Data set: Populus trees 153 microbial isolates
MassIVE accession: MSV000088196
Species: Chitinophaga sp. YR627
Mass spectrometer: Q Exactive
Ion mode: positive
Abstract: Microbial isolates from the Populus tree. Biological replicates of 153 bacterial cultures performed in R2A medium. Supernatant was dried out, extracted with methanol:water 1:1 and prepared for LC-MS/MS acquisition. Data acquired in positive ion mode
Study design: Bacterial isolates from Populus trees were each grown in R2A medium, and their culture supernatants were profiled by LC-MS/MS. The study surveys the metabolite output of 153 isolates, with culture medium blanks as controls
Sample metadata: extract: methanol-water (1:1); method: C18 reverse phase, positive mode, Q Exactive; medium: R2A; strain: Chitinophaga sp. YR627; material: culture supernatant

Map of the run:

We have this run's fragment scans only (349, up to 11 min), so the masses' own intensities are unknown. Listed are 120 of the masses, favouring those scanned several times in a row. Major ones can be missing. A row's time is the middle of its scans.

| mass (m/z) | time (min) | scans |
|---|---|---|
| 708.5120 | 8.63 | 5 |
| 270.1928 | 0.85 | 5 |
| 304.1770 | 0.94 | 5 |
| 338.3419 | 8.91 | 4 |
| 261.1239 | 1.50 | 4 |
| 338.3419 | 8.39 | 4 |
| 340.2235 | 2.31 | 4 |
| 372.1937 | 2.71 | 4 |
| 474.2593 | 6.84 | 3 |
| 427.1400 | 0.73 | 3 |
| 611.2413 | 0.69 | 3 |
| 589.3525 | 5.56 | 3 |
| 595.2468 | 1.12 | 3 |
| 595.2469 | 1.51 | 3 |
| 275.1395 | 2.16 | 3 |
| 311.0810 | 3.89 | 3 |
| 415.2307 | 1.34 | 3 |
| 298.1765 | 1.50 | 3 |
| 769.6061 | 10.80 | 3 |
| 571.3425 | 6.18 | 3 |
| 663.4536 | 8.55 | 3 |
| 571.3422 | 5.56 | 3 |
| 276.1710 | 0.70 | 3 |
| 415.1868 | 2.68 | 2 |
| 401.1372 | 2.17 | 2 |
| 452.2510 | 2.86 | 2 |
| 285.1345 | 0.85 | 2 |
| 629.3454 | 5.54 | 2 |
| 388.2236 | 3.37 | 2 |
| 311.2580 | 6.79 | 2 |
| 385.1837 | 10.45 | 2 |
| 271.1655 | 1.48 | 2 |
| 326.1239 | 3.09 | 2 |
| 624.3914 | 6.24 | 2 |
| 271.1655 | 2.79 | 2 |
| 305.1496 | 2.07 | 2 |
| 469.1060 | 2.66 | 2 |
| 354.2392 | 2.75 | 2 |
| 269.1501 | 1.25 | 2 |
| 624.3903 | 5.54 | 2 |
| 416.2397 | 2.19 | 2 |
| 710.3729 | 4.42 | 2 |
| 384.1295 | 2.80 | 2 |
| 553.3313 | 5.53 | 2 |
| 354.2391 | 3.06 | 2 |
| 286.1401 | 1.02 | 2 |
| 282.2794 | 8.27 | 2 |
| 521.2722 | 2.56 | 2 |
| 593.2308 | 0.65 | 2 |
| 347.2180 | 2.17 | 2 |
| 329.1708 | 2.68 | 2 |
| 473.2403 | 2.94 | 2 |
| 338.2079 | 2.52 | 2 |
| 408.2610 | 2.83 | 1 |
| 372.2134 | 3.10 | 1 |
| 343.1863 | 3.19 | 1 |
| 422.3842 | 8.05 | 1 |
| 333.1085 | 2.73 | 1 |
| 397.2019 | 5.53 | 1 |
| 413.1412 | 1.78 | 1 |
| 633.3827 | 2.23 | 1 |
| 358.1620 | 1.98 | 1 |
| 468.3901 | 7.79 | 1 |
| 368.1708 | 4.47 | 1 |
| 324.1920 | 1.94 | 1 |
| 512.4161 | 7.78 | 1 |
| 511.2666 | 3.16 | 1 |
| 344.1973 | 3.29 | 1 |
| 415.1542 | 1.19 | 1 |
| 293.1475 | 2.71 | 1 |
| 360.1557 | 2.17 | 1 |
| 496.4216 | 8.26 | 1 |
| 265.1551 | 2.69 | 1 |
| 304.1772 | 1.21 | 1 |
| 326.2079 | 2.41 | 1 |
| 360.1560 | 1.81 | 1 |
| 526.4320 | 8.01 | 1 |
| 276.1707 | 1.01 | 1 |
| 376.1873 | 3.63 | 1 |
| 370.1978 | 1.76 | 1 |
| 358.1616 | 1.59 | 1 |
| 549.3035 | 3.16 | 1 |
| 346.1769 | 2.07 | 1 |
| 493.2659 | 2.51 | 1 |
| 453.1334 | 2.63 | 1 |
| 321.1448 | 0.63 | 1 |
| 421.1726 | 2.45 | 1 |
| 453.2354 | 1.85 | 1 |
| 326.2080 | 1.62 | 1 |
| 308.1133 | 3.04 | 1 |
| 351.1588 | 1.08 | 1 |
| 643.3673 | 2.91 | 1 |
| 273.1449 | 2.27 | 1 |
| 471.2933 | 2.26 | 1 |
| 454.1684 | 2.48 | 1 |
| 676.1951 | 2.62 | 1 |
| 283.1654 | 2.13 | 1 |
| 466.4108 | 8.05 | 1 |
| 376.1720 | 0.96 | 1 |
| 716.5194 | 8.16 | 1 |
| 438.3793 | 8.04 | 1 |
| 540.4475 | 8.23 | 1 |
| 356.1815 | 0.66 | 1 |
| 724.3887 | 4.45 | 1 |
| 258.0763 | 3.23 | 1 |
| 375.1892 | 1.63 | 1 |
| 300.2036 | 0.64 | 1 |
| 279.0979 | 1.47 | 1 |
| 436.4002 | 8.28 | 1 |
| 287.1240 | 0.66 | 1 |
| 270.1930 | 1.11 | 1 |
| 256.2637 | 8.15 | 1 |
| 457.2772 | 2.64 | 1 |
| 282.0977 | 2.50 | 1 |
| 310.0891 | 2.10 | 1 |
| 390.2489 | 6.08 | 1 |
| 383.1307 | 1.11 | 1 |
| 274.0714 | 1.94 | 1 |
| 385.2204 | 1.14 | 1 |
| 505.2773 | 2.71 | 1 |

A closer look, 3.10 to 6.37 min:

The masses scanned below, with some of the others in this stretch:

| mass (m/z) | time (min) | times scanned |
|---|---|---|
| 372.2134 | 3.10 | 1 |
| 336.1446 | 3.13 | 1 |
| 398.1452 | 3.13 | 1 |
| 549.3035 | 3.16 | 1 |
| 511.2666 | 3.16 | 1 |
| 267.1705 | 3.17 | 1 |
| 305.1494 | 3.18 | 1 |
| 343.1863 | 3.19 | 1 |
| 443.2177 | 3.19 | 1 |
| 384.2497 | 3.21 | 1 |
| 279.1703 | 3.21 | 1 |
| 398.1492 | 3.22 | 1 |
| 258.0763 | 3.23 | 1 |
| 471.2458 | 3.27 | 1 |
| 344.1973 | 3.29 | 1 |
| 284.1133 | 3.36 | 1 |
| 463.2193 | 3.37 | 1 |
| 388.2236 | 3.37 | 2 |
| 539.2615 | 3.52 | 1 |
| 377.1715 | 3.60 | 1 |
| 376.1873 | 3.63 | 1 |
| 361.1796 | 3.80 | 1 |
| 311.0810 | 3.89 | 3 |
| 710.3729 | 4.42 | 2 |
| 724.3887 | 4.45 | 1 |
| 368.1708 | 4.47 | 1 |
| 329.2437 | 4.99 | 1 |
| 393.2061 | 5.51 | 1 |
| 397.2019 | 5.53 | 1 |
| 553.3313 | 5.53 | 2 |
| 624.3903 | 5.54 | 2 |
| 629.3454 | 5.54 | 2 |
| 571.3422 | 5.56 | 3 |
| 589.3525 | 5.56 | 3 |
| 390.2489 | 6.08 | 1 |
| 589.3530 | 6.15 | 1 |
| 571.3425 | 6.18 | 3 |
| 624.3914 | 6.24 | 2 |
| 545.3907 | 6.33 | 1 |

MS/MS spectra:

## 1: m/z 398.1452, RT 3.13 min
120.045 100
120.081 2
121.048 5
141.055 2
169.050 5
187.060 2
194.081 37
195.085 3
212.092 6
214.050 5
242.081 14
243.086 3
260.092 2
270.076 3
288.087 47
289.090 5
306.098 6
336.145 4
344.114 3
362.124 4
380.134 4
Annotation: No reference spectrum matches. Formula: undetermined. Small ions: 169.050 C8H9O4+.

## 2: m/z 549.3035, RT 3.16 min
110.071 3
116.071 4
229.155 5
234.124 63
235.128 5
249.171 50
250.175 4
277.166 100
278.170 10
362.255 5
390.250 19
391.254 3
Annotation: Tentative composition C26H41N6O7+. This scan alone may not settle the call. (p = 0.72).
Fragment ions:
  229.155 C11H21N2O3+
  234.124 C12H16N3O2+
  249.171 C13H21N4O+
  277.166 C14H21N4O2+

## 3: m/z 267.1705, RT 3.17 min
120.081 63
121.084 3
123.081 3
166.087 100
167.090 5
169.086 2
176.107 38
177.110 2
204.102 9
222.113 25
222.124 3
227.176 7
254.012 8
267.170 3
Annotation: Likely 2-pentanamido-3-phenylpropanoic acid, CCCCC(=O)NC(Cc1ccccc1)C(=O)O or a close isomer (C14H19NO3, [M+NH4]+). (p = 0.76).
Fragment ions:
  120.081 C8H10N+
  166.087 C9H12NO2+
  176.107 C11H14NO+ loss of C3H9NO2
  204.102 C12H14NO2+
  222.113 C12H16NO3+ loss of C2H7N
  267.170 C14H23N2O3+ precursor
Possible structures for C14H19NO3 [M+NH4]+ (probability):
  2-pentanamido-3-phenylpropanoic acid, CCCCC(=O)NC(Cc1ccccc1)C(=O)O, p=0.42
  isovalerylphenylalanine*, CC(C)CC(=O)NC(Cc1ccccc1)C(=O)O, p=0.07
  2-methylbutyrylphenylalanine, CCC(C)C(=O)NC(Cc1ccccc1)C(=O)O, p=0.04
  other, p=0.47

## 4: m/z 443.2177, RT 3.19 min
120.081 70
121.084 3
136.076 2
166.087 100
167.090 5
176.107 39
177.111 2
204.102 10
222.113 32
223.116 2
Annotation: Composition C24H31N2O6+; not identified further. (p = 0.99).
Fragment ions:
  120.081 C8H10N+
  166.087 C9H12NO2+
  176.107 C11H14NO+
  204.102 C12H14NO2+
  222.113 C12H16NO3+

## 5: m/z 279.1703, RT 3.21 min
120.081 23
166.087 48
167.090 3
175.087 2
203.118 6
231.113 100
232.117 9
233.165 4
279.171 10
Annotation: [M+H]+ of C15H22N2O3; a weak lead is H-Leu-Phe-OH, CC(C)CC(N)C(=O)NC(Cc1ccccc1)C(=O)O or something close to it. (p = 0.60). Class: Carboxylic acids and derivatives.
Fragment ions:
  120.081 C8H10N+
  166.087 C9H12NO2+
  203.118 C12H15N2O+ loss of C3H8O2
  231.113 C13H15N2O2+
  233.165 C14H21N2O+ loss of CH2O2
  279.171 C15H23N2O3+ precursor

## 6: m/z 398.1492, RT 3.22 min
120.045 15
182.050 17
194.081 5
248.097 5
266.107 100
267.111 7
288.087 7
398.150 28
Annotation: [M+H]+ of C16H23N5O5S; best candidate, uncertain: 2-Methylthioribosyl-trans-zeatin, CSc1nc(NCC=C(C)CO)c2ncn(C3OC(CO)C(O)C3O)c2n1. (p = 0.68).
Fragment ions:
  120.045 C7H6NO+
  182.050 C6H8N5S+
  194.081 C10H12NO3+
  248.097 C11H14N5S+
  266.107 C11H16N5OS+
  398.150 C16H24N5O5S+ precursor
Possible structures for C16H23N5O5S [M+H]+ (probability):
  2-Methylthioribosyl-trans-zeatin, CSc1nc(NCC=C(C)CO)c2ncn(C3OC(CO)C(O)C3O)c2n1, p=0.68
  other, p=0.32

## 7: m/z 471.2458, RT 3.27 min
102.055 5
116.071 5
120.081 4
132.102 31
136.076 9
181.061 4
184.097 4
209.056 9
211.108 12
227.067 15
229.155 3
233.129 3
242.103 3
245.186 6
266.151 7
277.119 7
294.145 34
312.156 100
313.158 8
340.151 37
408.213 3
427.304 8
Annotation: Tentative composition C21H35N4O8+. (p = 0.58).
Fragment ions:
  102.055 C4H8NO2+
  116.071 C5H10NO2+
  120.081 C8H10N+
  132.102 C6H14NO2+
  136.076 C8H10NO+
  209.056 C9H9N2O4+
  211.108 C10H15N2O3+
  227.067 C9H11N2O5+
  245.186 C12H25N2O3+
  266.151 C13H20N3O3+
  277.119 C14H17N2O4+
  294.145 C14H20N3O4+
  312.156 C14H22N3O5+
  340.151 C15H22N3O6+

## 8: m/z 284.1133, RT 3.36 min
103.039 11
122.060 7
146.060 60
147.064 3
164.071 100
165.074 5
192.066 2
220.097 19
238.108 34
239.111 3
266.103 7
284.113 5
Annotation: Ion C13H18NO6+, likely [M+H]+ of C13H17NO6; structure open. (p = 0.99).
Fragment ions:
  103.039 C4H7O3+
  122.060 C7H8NO+
  146.060 C9H8NO+
  164.071 C9H10NO2+
  220.097 C12H14NO3+ loss of CH2O2 + H2O
  238.108 C12H16NO4+ loss of CH2O2
  266.103 C13H16NO5+ loss of H2O
  284.113 C13H18NO6+ precursor

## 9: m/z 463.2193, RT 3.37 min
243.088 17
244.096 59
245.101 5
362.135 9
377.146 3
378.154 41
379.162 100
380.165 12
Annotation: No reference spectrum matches. Tentative formulas, best first: C22H31N4O7+ 0.28.

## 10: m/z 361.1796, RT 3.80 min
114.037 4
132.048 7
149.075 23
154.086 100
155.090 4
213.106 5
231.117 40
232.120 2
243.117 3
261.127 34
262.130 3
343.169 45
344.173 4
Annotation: Ion C16H29N2O5S+, likely [M+H]+ of C16H28N2O5S; structure open. (p = 0.97).
Fragment ions:
  114.037 C5H8NS+
  132.048 C5H10NOS+
  149.075 C5H13N2OS+
  154.086 C8H12NO2+
  213.106 C10H17N2OS+
  231.117 C10H19N2O2S+
  261.127 C11H21N2O3S+
  343.169 C16H27N2O4S+ loss of H2O

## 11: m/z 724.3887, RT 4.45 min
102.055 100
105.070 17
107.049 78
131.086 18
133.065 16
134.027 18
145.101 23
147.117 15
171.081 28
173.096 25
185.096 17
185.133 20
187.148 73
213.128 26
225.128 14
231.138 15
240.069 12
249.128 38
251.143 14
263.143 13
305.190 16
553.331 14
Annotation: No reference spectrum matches. Tentative formulas, best first: C37H58NO13+ 0.12. Small ions: 147.117 C11H15+, 145.101 C11H13+, 131.086 C10H11+, 107.049 C7H7O+, 105.070 C8H9+, 102.055 C4H8NO2+.

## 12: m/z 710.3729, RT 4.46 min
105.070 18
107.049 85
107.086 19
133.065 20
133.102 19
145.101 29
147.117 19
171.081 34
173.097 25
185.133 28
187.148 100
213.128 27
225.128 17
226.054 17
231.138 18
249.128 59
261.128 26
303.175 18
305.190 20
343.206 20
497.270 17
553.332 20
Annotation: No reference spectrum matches. Tentative formulas, best first: C40H56NO8S+ 0.39. Small ions: 147.117 C11H15+, 145.101 C11H13+, 133.102 C10H13+, 107.086 C8H11+, 107.049 C7H7O+, 105.070 C8H9+.

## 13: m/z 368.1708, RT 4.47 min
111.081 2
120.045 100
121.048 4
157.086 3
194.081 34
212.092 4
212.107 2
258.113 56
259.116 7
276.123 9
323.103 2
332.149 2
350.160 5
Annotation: Ion C18H26NO7+, likely [M+H]+ of C18H25NO7; structure open. (p = 1.00). Class: Benzene and substituted derivatives.
Fragment ions:
  120.045 C7H6NO+
  194.081 C10H12NO3+
  212.092 C10H14NO4+
  258.113 C15H16NO3+
  276.123 C15H18NO4+ loss of C3H8O3
  350.160 C18H24NO6+ loss of H2O
Possible structures for C18H25NO7 [M+H]+ (probability):
  O=C(O)CCCCCCC(=O)Nc1ccccc1C(=O)OCC(O)CO (in silico), p=0.14
  other, p=0.86

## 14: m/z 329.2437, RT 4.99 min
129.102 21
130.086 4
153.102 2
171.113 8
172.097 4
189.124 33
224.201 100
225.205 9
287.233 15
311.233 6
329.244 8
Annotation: Ion C17H33N2O4+, likely [M+H]+ of C17H32N2O4; structure open. (p = 1.00).
Fragment ions:
  129.102 C6H13N2O+
  130.086 C6H12NO2+
  171.113 C8H15N2O2+
  172.097 C8H14NO3+
  189.124 C8H17N2O3+
  224.201 C14H26NO+
  287.233 C15H31N2O3+ loss of C2H2O
  311.233 C17H31N2O3+ loss of H2O
  329.244 C17H33N2O4+ precursor
Possible structures for C17H32N2O4 [M+H]+ (probability):
  CCCCCCCCC(=O)NCCCCC(NC(C)=O)C(=O)O (in silico), p=0.13
  other, p=0.87

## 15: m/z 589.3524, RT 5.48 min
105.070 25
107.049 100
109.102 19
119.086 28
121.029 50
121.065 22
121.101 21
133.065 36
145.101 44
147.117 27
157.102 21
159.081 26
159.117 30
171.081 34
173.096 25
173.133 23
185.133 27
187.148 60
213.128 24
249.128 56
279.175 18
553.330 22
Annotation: Ion C37H49O6+, likely [M+H]+ of C37H48O6; structure open. (p = 0.82).
Fragment ions:
  105.070 C8H9+
  107.049 C7H7O+
  109.102 C8H13+
  119.086 C9H11+
  121.029 C7H5O2+
  121.065 C8H9O+
  121.101 C9H13+
  133.065 C9H9O+
  145.101 C11H13+
  147.117 C11H15+
  157.102 C12H13+
  159.081 C11H11O+
  159.117 C12H15+
  171.081 C12H11O+
  173.096 C12H13O+
  173.133 C13H17+
  185.133 C14H17+
  187.148 C14H19+
  213.128 C15H17O+
  249.128 C18H17O+
  279.175 C20H23O+
  553.330 C37H45O4+ loss of 2 H2O
Possible structures for C37H48O6 [M+H]+ (probability):
  Elansolid A, CC1=CCC(O)C(C)C(O)C=CC=CC=CC2C(C)=CC3C(C2C(c2ccc(O)cc2)OC(=O)C=C1)C(C)(C)CC3(C)O, p=0.14
  Elansolid D, CC(C=CC(=O)O)=CCC(O)C(C)C=CC=CC=CC1OC(c2ccc(O)cc2)C2C1C(C)=CC1C2C(C)(C)CC1(C)O, p=0.07
  other, p=0.79

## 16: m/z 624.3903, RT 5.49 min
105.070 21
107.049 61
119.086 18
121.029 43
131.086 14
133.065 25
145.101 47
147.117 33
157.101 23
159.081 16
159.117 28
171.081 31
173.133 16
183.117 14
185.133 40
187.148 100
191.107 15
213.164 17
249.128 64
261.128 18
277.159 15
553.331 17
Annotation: [M+NH4]+ of C37H50O7; a weak lead is Elansolid B1, CC(C=CC(=O)O)=CCC(O)C(C)C(O)C=CC=CC=CC1C(C)=CC2C(C1C(O)c1ccc(O)cc1)C(C)(C)CC2(C)O or something close to it. (p = 0.52).
Fragment ions:
  105.070 C8H9+
  107.049 C7H7O+
  119.086 C9H11+
  121.029 C7H5O2+
  131.086 C10H11+
  133.065 C9H9O+
  145.101 C11H13+
  147.117 C11H15+
  157.101 C12H13+
  159.081 C11H11O+
  159.117 C12H15+
  171.081 C12H11O+
  173.133 C13H17+
  183.117 C14H15+
  185.133 C14H17+
  187.148 C14H19+
  191.107 C12H15O2+
  213.164 C16H21+
  249.128 C18H17O+
  261.128 C19H17O+
  277.159 C20H21O+
  553.331 C37H45O4+
Possible structures for C37H50O7 [M+NH4]+ (probability):
  Elansolid B1, CC(C=CC(=O)O)=CCC(O)C(C)C(O)C=CC=CC=CC1C(C)=CC2C(C1C(O)c1ccc(O)cc1)C(C)(C)CC2(C)O, p=0.29
  other, p=0.71

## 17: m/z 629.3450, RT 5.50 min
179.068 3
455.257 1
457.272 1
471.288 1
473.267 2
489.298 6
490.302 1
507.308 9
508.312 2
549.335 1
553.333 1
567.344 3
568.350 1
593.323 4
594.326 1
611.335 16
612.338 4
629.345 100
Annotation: Comes out with scan 16, and together they fit one molecule, C37H50O7, as [M+NH4]+ there and [M+Na]+ here. [M+Na]+ of C37H50O7; a weak lead is Elansolid B1, CC(C=CC(=O)O)=CCC(O)C(C)C(O)C=CC=CC=CC1C(C)=CC2C(C1C(O)c1ccc(O)cc1)C(C)(C)CC2(C)O or something close to it. (p = 0.51).
Fragment ions:
  179.068 C8H12NaO3+
  457.272 C29H38NaO3+
  489.298 C30H42NaO4+
  507.308 C30H44NaO5+
  567.344 C36H48NaO4+ loss of CH2O3
  611.335 C37H48NaO6+ loss of H2O
  629.345 C37H50NaO7+ precursor
Possible structures for C37H50O7 [M+Na]+ (probability):
  Elansolid B1, CC(C=CC(=O)O)=CCC(O)C(C)C(O)C=CC=CC=CC1C(C)=CC2C(C1C(O)c1ccc(O)cc1)C(C)(C)CC2(C)O, p=0.49
  other, p=0.51

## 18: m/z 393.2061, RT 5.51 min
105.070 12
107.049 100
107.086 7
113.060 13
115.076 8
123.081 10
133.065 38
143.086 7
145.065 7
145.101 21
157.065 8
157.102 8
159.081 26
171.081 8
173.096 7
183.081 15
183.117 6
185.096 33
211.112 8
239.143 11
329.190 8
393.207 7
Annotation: Composition C25H29O4+; not identified further. (p = 0.99).
Fragment ions:
  105.070 C8H9+
  107.049 C7H7O+
  107.086 C8H11+
  113.060 C6H9O2+
  115.076 C6H11O2+
  123.081 C8H11O+
  133.065 C9H9O+
  143.086 C11H11+
  145.065 C10H9O+
  145.101 C11H13+
  157.065 C11H9O+
  157.102 C12H13+
  159.081 C11H11O+
  171.081 C12H11O+
  173.096 C12H13O+
  183.081 C13H11O+
  183.117 C14H15+
  185.096 C13H13O+
  211.112 C15H15O+
  239.143 C17H19O+
  329.190 C24H25O+ loss of CH2O2 + H2O
  393.207 C25H29O4+ precursor

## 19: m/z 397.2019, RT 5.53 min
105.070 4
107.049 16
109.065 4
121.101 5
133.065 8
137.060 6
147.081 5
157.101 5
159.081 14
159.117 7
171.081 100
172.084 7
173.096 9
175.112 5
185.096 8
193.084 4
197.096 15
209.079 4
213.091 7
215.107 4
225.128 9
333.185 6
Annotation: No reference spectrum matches. Tentative formulas, best first: C24H29O5+ 0.84. If C24H29O5+: assigned ions: 333.185 C23H25O2+, 225.128 C16H17O+, 215.107 C14H15O2+, 213.091 C14H13O2+, 197.096 C14H13O+, 185.096 C13H13O+, 175.112 C12H15O+, 173.096 C12H13O+, 171.081 C12H11O+, 159.117 C12H15+, 159.081 C11H11O+, 157.101 C12H13+, 147.081 C10H11O+, 137.060 C8H9O2+, 133.065 C9H9O+, 121.101 C9H13+, 107.049 C7H7O+, 105.070 C8H9+.

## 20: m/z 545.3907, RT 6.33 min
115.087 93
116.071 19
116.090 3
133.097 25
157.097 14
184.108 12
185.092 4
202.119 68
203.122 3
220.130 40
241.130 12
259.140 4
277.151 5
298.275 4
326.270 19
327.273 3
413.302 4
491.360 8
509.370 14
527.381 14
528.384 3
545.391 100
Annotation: Ion C27H53N4O7+, likely [M+H]+ of C27H52N4O7; structure open. (p = 1.00). Class: Polypeptides.
Fragment ions:
  115.087 C5H11N2O+
  116.071 C5H10NO2+
  133.097 C5H13N2O2+
  157.097 C7H13N2O2+
  184.108 C8H14N3O2+
  185.092 C8H13N2O3+
  202.119 C8H16N3O3+
  220.130 C8H18N3O4+
  241.130 C10H17N4O3+
  259.140 C10H19N4O4+
  277.151 C10H21N4O5+
  298.275 C18H36NO2+
  326.270 C19H36NO3+
  413.302 C22H41N2O5+
  491.360 C27H47N4O4+ loss of 3 H2O
  509.370 C27H49N4O5+ loss of 2 H2O
  527.381 C27H51N4O6+ loss of H2O
  545.391 C27H53N4O7+ precursor
Possible structures for C27H52N4O7 [M+H]+ (probability):
  CC(C)CCCCCCCCCCCC(O)CC(=O)NCC(=O)NC(CO)C(=O)NC(CCCN)C(=O)O, p=0.16
  CCCCCCCCCCCCCCC(O)CC(=O)NCC(=O)NC(CO)C(=O)NC(CCCN)C(=O)O (in silico), p=0.11
  other, p=0.73

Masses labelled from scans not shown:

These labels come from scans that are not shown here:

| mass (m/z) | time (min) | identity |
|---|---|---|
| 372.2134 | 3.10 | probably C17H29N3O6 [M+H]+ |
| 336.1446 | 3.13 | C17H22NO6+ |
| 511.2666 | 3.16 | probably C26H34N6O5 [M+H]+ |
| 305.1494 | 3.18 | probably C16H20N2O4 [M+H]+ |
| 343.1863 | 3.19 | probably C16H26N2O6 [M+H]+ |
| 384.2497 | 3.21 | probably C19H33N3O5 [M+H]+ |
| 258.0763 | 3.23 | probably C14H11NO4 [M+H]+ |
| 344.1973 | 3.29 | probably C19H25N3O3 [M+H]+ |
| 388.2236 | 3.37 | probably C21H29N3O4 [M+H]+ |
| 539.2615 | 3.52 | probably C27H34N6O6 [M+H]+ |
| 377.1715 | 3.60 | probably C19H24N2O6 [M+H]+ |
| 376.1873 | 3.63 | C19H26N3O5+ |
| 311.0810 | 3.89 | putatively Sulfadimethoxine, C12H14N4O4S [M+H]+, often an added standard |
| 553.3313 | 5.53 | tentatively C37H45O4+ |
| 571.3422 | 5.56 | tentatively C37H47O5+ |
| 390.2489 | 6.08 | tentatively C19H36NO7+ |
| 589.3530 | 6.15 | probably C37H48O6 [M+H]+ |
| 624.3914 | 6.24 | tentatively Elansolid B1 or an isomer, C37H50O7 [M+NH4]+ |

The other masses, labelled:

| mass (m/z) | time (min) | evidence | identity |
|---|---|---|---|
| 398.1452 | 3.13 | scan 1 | not assigned |
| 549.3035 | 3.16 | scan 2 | tentatively C26H41N6O7+ |
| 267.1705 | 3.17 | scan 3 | likely 2-pentanamido-3-phenylpropanoic acid or an isomer, C14H19NO3 [M+NH4]+ |
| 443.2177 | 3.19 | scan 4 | C24H31N2O6+ |
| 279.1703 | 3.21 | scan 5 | tentatively H-Leu-Phe-OH or an isomer, C15H22N2O3 [M+H]+ |
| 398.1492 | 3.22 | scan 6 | tentatively 2-Methylthioribosyl-trans-zeatin, C16H23N5O5S [M+H]+ |
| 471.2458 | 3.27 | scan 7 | tentatively C21H35N4O8+ |
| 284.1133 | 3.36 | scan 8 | probably C13H17NO6 [M+H]+ |
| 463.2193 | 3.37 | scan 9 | not assigned |
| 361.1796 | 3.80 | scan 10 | probably C16H28N2O5S [M+H]+ |
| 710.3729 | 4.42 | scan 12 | not assigned |
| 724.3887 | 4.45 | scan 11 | not assigned |
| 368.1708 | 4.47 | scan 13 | probably C18H25NO7 [M+H]+ |
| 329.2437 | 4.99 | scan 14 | probably C17H32N2O4 [M+H]+ |
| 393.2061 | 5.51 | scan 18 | C25H29O4+ |
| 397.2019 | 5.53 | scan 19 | not assigned |
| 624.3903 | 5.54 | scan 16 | tentatively Elansolid B1 or an isomer, C37H50O7 [M+NH4]+ |
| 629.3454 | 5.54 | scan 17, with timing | probably [M+Na]+ of the molecule that gives 624.3903 (tentatively Elansolid B1 or an isomer) |
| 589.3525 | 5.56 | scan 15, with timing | probably [M+H-H2O]+ of the molecule that gives 624.3903 (tentatively Elansolid B1 or an isomer) |
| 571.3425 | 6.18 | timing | probably [M+H-H2O]+ of the molecule that gives 589.3530 (C37H48O6) |
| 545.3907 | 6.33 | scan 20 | probably C27H52N4O7 [M+H]+ |

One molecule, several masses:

- At 5.54 min, 3 masses probably come from one molecule, tentatively Elansolid B1 or an isomer (C37H50O7): 624.3903 [M+NH4]+, 629.3454 [M+Na]+ and 589.3525 [M+H-H2O]+.
- At 6.15 min, 2 masses probably come from one molecule, C37H48O6: 589.3530 [M+H]+ and 571.3425 [M+H-H2O]+.